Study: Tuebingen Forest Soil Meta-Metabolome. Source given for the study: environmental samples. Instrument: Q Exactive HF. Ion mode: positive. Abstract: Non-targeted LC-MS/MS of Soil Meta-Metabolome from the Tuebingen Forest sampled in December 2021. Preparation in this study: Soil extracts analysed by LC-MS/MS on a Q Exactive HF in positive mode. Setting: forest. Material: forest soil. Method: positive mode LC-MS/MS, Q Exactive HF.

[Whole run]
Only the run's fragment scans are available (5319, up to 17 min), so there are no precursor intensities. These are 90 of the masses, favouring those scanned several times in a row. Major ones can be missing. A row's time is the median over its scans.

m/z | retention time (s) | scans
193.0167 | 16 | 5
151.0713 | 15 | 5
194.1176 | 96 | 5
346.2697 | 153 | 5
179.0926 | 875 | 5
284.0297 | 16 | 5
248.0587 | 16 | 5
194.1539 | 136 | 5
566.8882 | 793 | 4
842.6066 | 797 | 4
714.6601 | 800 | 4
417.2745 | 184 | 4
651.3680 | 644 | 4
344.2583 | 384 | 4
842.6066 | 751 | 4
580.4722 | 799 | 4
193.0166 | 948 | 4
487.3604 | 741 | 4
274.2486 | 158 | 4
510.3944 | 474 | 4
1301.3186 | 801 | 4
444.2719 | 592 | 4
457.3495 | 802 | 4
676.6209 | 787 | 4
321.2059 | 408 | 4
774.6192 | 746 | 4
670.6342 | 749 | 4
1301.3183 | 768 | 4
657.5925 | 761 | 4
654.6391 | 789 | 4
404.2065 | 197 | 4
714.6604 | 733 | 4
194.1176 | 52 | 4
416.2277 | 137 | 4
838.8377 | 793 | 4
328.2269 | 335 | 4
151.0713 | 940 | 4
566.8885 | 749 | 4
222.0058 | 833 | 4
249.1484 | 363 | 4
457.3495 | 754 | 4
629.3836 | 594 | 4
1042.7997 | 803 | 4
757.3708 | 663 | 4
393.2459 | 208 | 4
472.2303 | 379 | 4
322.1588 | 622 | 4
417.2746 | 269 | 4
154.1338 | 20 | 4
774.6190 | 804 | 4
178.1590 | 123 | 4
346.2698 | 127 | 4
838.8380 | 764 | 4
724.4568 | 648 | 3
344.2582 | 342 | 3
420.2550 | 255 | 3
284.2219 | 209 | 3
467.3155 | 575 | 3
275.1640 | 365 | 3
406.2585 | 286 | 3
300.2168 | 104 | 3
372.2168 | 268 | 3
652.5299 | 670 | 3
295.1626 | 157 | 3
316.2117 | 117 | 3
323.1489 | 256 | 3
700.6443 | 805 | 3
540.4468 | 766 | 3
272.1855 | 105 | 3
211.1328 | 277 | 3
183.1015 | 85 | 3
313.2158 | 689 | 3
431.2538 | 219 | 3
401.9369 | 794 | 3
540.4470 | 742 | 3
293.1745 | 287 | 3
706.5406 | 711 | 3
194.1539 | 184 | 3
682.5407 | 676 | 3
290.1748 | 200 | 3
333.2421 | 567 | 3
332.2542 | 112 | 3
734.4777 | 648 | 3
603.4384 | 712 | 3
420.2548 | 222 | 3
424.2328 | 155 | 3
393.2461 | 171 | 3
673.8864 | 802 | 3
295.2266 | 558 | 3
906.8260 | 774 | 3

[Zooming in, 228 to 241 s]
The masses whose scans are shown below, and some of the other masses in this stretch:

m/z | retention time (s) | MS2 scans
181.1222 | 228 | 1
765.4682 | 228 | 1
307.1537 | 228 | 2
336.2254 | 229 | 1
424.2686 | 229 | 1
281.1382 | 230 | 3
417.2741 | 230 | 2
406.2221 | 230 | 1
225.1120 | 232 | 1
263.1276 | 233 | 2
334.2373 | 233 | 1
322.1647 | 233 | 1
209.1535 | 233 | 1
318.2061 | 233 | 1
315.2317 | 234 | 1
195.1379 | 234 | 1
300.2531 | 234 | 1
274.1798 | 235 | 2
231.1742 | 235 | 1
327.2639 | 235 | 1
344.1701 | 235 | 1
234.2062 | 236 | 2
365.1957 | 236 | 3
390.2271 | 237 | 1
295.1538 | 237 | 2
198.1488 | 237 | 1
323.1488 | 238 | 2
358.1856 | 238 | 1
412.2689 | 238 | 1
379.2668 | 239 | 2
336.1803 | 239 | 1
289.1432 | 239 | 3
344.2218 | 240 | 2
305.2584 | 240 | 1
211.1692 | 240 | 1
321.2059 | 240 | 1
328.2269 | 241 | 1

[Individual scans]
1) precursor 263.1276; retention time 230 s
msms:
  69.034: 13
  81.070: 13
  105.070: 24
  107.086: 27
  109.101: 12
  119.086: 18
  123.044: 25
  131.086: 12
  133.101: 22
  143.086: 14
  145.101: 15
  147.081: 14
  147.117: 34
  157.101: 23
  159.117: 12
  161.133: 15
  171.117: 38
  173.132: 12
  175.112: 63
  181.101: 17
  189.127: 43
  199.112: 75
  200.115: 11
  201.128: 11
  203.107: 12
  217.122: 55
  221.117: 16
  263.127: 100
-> Ion formula C15H19O4+; adduct and structure open. (p = 1.00).
Assigned peaks:
  263.127: C15H19O4+ (precursor)
  221.117: C13H17O3+ (loss of C2H2O)
  217.122: C14H17O2+ (loss of CH2O2)
  203.107: C13H15O2+ (loss of C2H4O2)
  201.128: C14H17O+ (loss of CH2O3)
  199.112: C14H15O+ (loss of CH2O2 + H2O)
  189.127: C13H17O+ (loss of C2H2O3)
  181.101: C14H13+
  175.112: C12H15O+ (loss of C3H4O3)
  171.117: C13H15+ (loss of C2H4O4)
  161.133: C12H17+
  157.101: C12H13+
  147.081: C10H11O+
  143.086: C11H11+
  123.044: C7H7O2+
  119.086: C9H11+
  109.101: C8H13+
  107.086: C8H11+
  105.070: C8H9+
  81.070: C6H9+
  69.034: C4H5O+

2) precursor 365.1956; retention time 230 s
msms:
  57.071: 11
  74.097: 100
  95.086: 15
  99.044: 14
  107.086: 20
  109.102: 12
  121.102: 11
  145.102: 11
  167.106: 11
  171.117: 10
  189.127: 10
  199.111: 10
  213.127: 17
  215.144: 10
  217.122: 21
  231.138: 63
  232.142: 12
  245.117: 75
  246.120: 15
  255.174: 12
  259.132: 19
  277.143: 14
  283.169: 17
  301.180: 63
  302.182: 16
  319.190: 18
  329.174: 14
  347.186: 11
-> C20H29O6+; most likely C20H28O6 as [M+H]+. No structure assigned. (p = 0.93).
Assigned peaks:
  347.186: C20H27O5+ (loss of H2O)
  329.174: C20H25O4+ (loss of 2 H2O)
  319.190: C19H27O4+ (loss of CH2O2)
  301.180: C19H25O3+ (loss of CH2O2 + H2O)
  283.169: C19H23O2+
  277.143: C16H21O4+ (loss of C4H8O2)
  259.132: C16H19O3+
  245.117: C15H17O3+
  231.138: C15H19O2+
  217.122: C14H17O2+
  215.144: C15H19O+
  213.127: C15H17O+
  199.111: C14H15O+
  189.127: C13H17O+
  171.117: C13H15+
  167.106: C10H15O2+
  109.102: C8H13+
  107.086: C8H11+
  99.044: C5H7O2+
  95.086: C7H11+
  57.071: C4H9+

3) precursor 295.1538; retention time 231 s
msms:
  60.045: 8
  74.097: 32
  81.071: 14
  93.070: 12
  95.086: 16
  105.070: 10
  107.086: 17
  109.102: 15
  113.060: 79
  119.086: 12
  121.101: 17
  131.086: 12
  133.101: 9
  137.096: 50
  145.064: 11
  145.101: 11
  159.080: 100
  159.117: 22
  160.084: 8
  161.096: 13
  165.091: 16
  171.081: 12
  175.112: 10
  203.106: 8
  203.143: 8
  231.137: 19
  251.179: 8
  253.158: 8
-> C16H23O5+; most likely C16H22O5 as [M+H]+. No structure assigned. (p = 0.84).
Assigned peaks:
  231.137: C15H19O2+ (loss of CH2O2 + H2O)
  203.143: C14H19O+ (loss of C2H4O4)
  203.106: C13H15O2+ (loss of C3H8O3)
  175.112: C12H15O+
  165.091: C10H13O2+
  161.096: C11H13O+
  159.080: C11H11O+
  145.064: C10H9O+
  137.096: C9H13O+
  119.086: C9H11+
  113.060: C6H9O2+
  109.102: C8H13+
  107.086: C8H11+
  105.070: C8H9+
  95.086: C7H11+
  93.070: C7H9+
  81.071: C6H9+

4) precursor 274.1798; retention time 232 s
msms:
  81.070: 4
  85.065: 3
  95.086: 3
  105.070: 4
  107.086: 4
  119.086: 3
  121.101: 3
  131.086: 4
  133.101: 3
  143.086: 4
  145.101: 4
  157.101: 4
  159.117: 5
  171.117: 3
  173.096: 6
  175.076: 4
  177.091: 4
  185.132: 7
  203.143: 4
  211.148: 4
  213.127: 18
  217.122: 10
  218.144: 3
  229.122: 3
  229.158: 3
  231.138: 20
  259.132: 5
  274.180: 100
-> Ion formula C17H24NO2+; adduct and structure open. (p = 0.97).
Assigned peaks:
  274.180: C17H24NO2+ (precursor)
  231.138: C15H19O2+ (loss of C2H5N)
  229.158: C16H21O+ (loss of CH3NO)
  229.122: C15H17O2+ (loss of C2H7N)
  217.122: C14H17O2+ (loss of C3H7N)
  213.127: C15H17O+ (loss of C2H7NO)
  211.148: C16H19+ (loss of CH5NO2)
  203.143: C14H19O+ (loss of C3H5NO)
  185.132: C14H17+ (loss of C3H7NO2)
  177.091: C11H13O2+ (loss of C6H11N)
  175.076: C11H11O2+ (loss of C6H13N)
  173.096: C12H13O+
  171.117: C13H15+
  157.101: C12H13+
  143.086: C11H11+
  119.086: C9H11+
  107.086: C8H11+
  105.070: C8H9+
  95.086: C7H11+
  85.065: C5H9O+
  81.070: C6H9+

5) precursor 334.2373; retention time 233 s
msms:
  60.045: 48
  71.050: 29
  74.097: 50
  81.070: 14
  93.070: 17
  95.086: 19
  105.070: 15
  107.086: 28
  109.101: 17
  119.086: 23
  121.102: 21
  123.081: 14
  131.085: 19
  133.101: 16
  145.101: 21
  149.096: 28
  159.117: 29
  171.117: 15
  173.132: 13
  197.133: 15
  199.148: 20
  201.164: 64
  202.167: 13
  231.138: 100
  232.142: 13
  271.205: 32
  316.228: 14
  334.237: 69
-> Ion formula C20H32NO3+; adduct and structure open. (p = 1.00).
Assigned peaks:
  334.237: C20H32NO3+ (precursor)
  316.228: C20H30NO2+ (loss of H2O)
  231.138: C15H19O2+
  201.164: C15H21+
  199.148: C15H19+
  171.117: C13H15+
  123.081: C8H11O+
  119.086: C9H11+
  109.101: C8H13+
  107.086: C8H11+
  105.070: C8H9+
  95.086: C7H11+
  93.070: C7H9+
  81.070: C6H9+
  74.097: C4H12N+
  71.050: C4H7O+
  60.045: C2H6NO+

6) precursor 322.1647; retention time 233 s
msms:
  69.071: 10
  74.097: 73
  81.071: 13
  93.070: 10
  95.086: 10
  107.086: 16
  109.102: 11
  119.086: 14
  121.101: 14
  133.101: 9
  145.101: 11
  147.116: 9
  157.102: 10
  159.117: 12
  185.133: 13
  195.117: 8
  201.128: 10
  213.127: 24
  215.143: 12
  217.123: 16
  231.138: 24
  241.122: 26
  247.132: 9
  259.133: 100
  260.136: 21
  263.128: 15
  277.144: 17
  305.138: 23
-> Ion formula C17H24NO5+; adduct and structure open. (p = 0.99).
Assigned peaks:
  305.138: C17H21O5+ (loss of NH3)
  277.144: C16H21O4+ (loss of CH3NO)
  263.128: C15H19O4+ (loss of C2H5NO)
  259.133: C16H19O3+ (loss of CH5NO2)
  241.122: C16H17O2+
  231.138: C15H19O2+ (loss of C2H5NO3)
  217.123: C14H17O2+
  215.143: C15H19O+
  213.127: C15H17O+
  201.128: C14H17O+
  195.117: C15H15+
  185.133: C14H17+
  157.102: C12H13+
  119.086: C9H11+
  109.102: C8H13+
  107.086: C8H11+
  95.086: C7H11+
  93.070: C7H9+
  81.071: C6H9+
  69.071: C5H9+

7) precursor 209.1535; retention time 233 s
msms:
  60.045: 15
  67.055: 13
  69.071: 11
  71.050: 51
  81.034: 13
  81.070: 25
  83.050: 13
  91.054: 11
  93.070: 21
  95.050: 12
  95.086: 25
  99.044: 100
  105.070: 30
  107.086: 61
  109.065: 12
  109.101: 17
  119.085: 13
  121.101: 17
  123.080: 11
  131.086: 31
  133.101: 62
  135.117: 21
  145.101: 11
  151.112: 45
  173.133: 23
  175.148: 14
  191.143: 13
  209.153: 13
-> C13H21O2+; most likely C13H20O2 as [M+H]+. No structure assigned. (p = 0.75).
Assigned peaks:
  209.153: C13H21O2+ (precursor)
  191.143: C13H19O+ (loss of H2O)
  151.112: C10H15O+ (loss of C3H6O)
  123.080: C8H11O+ (loss of C5H10O)
  119.085: C9H11+ (loss of C4H10O2)
  109.101: C8H13+
  109.065: C7H9O+
  107.086: C8H11+
  105.070: C8H9+
  99.044: C5H7O2+
  95.086: C7H11+
  95.050: C6H7O+
  93.070: C7H9+
  91.054: C7H7+
  83.050: C5H7O+
  81.070: C6H9+
  81.034: C5H5O+
  71.050: C4H7O+
  69.071: C5H9+
  67.055: C5H7+
Possible structures for C13H20O2 [M+H]+ (probability):
  CC(=O)C=CC12OC1(C)CCCC2(C)C 0.11
  3,5,5-trimethyl-4-(3-oxobutyl)cyclohex-2-en-1-one, CC(=O)CCC1C(C)=CC(=O)CC1(C)C 0.09
  other 0.80

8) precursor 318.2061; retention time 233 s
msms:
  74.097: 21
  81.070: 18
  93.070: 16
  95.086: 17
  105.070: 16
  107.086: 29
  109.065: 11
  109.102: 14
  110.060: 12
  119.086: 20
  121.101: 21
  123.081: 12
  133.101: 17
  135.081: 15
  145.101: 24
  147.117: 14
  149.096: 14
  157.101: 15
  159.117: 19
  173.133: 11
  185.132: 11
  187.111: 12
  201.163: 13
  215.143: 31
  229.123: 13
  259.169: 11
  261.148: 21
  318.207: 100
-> Ion formula C19H28NO3+; adduct and structure open. (p = 0.97).
Assigned peaks:
  318.207: C19H28NO3+ (precursor)
  261.148: C16H21O3+ (loss of C3H7N)
  259.169: C17H23O2+ (loss of C2H5NO)
  229.123: C15H17O2+ (loss of C4H11NO)
  215.143: C15H19O+
  201.163: C15H21+
  187.111: C13H15O+
  185.132: C14H17+
  157.101: C12H13+
  135.081: C9H11O+
  123.081: C8H11O+
  119.086: C9H11+
  110.060: C6H8NO+
  109.102: C8H13+
  109.065: C7H9O+
  107.086: C8H11+
  105.070: C8H9+
  95.086: C7H11+
  93.070: C7H9+
  81.070: C6H9+
  74.097: C4H12N+

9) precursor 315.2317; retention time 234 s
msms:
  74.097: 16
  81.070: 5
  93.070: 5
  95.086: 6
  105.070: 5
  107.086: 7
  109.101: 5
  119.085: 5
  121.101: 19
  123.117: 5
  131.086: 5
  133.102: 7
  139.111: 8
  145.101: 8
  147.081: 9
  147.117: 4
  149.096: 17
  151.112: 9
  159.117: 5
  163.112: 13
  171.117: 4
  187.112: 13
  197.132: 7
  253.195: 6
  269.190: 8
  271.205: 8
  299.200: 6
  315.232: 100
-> Ion formula C21H31O2+; adduct and structure open. (p = 1.00).
Assigned peaks:
  315.232: C21H31O2+ (precursor)
  299.200: C20H27O2+ (loss of CH4)
  271.205: C19H27O+ (loss of C2H4O)
  269.190: C19H25O+ (loss of C2H6O)
  253.195: C19H25+ (loss of C2H6O2)
  197.132: C15H17+
  187.112: C13H15O+
  171.117: C13H15+
  163.112: C11H15O+
  151.112: C10H15O+
  147.081: C10H11O+
  139.111: C9H15O+
  119.085: C9H11+
  109.101: C8H13+
  107.086: C8H11+
  105.070: C8H9+
  95.086: C7H11+
  93.070: C7H9+
  81.070: C6H9+
Possible structures for C21H30O2 [M+H]+ (probability):
  16-Dehydropregnenolone, CC(=O)C1=CCC2C3CC=C4CC(O)CCC4(C)C3CCC12C 0.12
  other 0.88

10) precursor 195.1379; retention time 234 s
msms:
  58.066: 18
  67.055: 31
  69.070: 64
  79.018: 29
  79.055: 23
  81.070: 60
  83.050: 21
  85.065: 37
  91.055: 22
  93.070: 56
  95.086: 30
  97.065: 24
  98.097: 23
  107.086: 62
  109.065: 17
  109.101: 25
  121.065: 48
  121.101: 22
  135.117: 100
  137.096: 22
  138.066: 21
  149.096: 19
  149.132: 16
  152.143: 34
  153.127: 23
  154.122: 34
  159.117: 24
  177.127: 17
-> Neutral losses: H2O to 177.127, C2H2O to 153.127, CH2O2 to 149.132. Small ions: 149.132 C11H17+, 137.096 C9H13O+, 121.065 C8H9O+, 109.101 C8H13+, 109.065 C7H9O+, 107.086 C8H11+, 97.065 C6H9O+, 95.086 C7H11+, 93.070 C7H9+, 91.055 C7H7+, 85.065 C5H9O+, 81.070 C6H9+, 79.055 C6H7+, 79.018 C5H3O+, 67.055 C5H7+. Possible markers: 91.055 (benzyl or tropylium).

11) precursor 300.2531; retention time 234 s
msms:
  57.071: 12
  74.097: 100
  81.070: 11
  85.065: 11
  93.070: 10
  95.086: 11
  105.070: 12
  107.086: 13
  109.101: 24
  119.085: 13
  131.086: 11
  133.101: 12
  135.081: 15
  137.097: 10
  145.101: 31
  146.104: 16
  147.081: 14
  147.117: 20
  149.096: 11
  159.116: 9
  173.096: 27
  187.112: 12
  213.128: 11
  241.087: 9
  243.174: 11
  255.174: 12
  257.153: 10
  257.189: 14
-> Tentative composition C17H34NO3+. (p = 0.77).
Assigned peaks:
  147.081: C10H11O+
  137.097: C9H13O+
  135.081: C9H11O+
  119.085: C9H11+
  109.101: C8H13+
  107.086: C8H11+
  105.070: C8H9+
  95.086: C7H11+
  93.070: C7H9+
  85.065: C5H9O+
  81.070: C6H9+
  57.071: C4H9+

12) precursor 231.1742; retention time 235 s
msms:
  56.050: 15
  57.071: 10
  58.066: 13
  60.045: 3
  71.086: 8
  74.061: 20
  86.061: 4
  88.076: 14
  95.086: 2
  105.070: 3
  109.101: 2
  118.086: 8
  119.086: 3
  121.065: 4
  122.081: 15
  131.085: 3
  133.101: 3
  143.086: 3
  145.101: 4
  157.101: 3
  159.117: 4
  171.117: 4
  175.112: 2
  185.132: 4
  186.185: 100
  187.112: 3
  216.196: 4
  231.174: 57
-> Ion formula C16H23O+; adduct and structure open. A better scan would help confirm this. Some main peaks are unassigned, so the spectrum may be mixed.

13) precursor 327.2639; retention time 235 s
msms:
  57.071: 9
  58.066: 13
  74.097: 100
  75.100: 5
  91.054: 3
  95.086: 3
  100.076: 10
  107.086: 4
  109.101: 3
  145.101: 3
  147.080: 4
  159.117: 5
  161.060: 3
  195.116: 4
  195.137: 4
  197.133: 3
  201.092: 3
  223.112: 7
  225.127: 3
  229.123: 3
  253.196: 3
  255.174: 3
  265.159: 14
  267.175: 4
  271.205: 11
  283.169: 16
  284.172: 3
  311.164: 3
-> Formula candidates: C18H35N2O3+ 0.34. Small ions: 100.076 C5H10NO+, 74.097 C4H12N+.

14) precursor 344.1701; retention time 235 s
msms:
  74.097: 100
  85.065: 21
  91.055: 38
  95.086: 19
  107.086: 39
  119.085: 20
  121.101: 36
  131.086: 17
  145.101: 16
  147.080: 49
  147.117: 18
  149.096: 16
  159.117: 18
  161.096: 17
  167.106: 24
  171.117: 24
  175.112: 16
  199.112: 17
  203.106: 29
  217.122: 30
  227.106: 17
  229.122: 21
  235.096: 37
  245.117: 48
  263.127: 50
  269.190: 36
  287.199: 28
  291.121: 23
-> Ion formula C16H26NO7+; adduct and structure open. (p = 0.94).
Assigned peaks:
  245.117: C15H17O3+
  235.096: C13H15O4+
  229.122: C15H17O2+
  217.122: C14H17O2+
  203.106: C13H15O2+
  199.112: C14H15O+
  175.112: C12H15O+
  171.117: C13H15+
  167.106: C10H15O2+
  161.096: C11H13O+
  147.080: C10H11O+
  119.085: C9H11+
  107.086: C8H11+
  95.086: C7H11+
  91.055: C7H7+
  85.065: C5H9O+

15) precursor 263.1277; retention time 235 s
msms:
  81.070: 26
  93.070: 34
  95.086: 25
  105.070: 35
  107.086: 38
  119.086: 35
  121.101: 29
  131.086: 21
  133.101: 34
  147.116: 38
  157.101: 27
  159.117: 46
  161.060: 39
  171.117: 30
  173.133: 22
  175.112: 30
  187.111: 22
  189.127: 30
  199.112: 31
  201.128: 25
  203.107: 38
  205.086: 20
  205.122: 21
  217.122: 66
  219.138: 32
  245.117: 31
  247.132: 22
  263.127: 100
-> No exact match. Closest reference: 7alpha-Hydroxydehydrocostus lactone, C=C1CCC2(O)C(=C)C(=O)OC2C2C(=C)CCC12 ([M+H]+ 247.1329), shifted by +15.9949 (+O). (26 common, 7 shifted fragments) So [M+H]+ of C15H18O4. The formula is firmer than the structure.
Assigned peaks:
  263.127: C15H19O4+ (precursor)
  245.117: C15H17O3+ (loss of H2O)
  219.138: C14H19O2+ (loss of CO2)
  217.122: C14H17O2+ (loss of CH2O2)
  203.107: C13H15O2+ (loss of C2H4O2)
  201.128: C14H17O+ (loss of CH2O3)
  199.112: C14H15O+ (loss of CH2O2 + H2O)
  189.127: C13H17O+ (loss of C2H2O3)
  187.111: C13H15O+ (loss of C2H4O3)
  175.112: C12H15O+ (loss of C3H4O3)
  157.101: C12H13+
  119.086: C9H11+
  107.086: C8H11+
  105.070: C8H9+
  95.086: C7H11+
  93.070: C7H9+
  81.070: C6H9+

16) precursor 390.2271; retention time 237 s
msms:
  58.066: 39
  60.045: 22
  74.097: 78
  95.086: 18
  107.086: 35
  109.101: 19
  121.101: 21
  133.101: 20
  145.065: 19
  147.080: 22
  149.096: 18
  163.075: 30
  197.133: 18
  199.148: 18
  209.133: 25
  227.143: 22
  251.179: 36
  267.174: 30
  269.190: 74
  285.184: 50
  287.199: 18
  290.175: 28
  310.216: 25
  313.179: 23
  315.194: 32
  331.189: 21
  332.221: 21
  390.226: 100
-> Small ions: 147.080 C10H11O+, 145.065 C10H9O+, 109.101 C8H13+, 107.086 C8H11+, 95.086 C7H11+, 74.097 C4H12N+.

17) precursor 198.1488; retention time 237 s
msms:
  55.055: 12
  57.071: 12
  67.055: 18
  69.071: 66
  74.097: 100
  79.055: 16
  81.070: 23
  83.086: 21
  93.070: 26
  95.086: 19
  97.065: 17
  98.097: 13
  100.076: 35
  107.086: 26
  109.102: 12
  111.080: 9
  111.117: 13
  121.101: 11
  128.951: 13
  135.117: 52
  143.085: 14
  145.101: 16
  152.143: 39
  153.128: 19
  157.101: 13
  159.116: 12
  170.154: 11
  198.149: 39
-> Tentative composition C11H20NO2+. (p = 0.72).
Assigned peaks:
  198.149: C11H20NO2+ (precursor)
  170.154: C10H20NO+ (loss of CO)
  153.128: C10H17O+ (loss of CH3NO)
  152.143: C10H18N+ (loss of CH2O2)
  111.117: C8H15+ (loss of C3H5NO2)
  111.080: C7H11O+ (loss of C4H9NO)
  109.102: C8H13+ (loss of C3H7NO2)
  107.086: C8H11+ (loss of C3H9NO2)
  100.076: C5H10NO+ (loss of C6H10O)
  98.097: C6H12N+
  97.065: C6H9O+
  95.086: C7H11+
  93.070: C7H9+
  83.086: C6H11+
  81.070: C6H9+
  79.055: C6H7+
  74.097: C4H12N+
  69.071: C5H9+
  67.055: C5H7+
  57.071: C4H9+
  55.055: C4H7+

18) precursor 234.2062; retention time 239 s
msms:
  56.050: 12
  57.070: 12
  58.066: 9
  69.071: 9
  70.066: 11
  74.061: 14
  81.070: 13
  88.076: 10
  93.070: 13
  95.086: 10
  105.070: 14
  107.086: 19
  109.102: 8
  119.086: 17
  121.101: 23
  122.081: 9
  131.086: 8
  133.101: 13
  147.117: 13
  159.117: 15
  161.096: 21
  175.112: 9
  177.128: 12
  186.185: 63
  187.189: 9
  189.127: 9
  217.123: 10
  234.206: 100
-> Tentative composition C12H28NO3+. (p = 0.69).
Assigned peaks:
  234.206: C12H28NO3+ (precursor)
  186.185: C11H24NO+ (loss of CH4O2)
  122.081: C4H12NO3+
  119.086: C9H11+
  109.102: C8H13+
  107.086: C8H11+
  105.070: C8H9+
  95.086: C7H11+
  93.070: C7H9+
  88.076: C4H10NO+
  81.070: C6H9+
  74.061: C3H8NO+
  70.066: C4H8N+
  69.071: C5H9+
  58.066: C3H8N+
  57.070: C4H9+
  56.050: C3H6N+
Possible structures for C12H24O3 [M+NH4]+ (probability):
  12-Hydroxy lauric acid, O=C(O)CCCCCCCCCCCO 0.10
  other 0.90

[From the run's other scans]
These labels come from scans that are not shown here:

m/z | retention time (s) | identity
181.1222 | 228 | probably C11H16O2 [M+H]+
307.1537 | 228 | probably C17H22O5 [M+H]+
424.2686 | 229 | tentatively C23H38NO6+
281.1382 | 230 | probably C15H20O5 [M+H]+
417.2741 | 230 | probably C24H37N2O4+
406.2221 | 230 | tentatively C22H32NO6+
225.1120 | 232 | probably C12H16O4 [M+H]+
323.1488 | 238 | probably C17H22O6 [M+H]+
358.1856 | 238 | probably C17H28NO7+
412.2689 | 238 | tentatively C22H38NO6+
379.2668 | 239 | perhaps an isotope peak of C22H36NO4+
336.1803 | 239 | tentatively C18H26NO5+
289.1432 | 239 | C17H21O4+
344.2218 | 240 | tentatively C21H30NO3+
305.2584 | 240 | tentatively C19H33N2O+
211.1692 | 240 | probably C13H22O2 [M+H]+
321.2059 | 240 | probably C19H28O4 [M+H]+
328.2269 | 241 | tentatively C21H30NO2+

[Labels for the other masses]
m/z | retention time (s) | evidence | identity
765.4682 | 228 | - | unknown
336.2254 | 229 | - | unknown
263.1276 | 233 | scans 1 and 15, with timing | probably [M+H-H2O]+ of the molecule that gives 281.1382 (C15H20O5)
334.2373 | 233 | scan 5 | C20H32NO3+
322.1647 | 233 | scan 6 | C17H24NO5+
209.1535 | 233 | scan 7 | probably C13H20O2 [M+H]+
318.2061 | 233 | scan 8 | C19H28NO3+
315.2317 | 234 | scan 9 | C21H31O2+
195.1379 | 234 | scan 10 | unknown
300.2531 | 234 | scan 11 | tentatively C17H34NO3+
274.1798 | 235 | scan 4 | C17H24NO2+
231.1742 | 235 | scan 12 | probably C16H23O+ (the spectrum may be mixed)
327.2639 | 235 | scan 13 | unknown
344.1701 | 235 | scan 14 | C16H26NO7+
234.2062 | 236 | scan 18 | tentatively C12H28NO3+
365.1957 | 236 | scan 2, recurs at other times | probably C20H28O6 [M+H]+ (perhaps background, or a peak's tail)
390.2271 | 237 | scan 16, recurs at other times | unknown (perhaps background, or a peak's tail)
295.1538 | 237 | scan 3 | probably C16H22O5 [M+H]+
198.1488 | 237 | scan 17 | tentatively C11H20NO2+

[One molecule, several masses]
- At 230 s, 2 masses probably come from one molecule, C15H20O5: 281.1382 [M+H]+ and 263.1276 [M+H-H2O]+.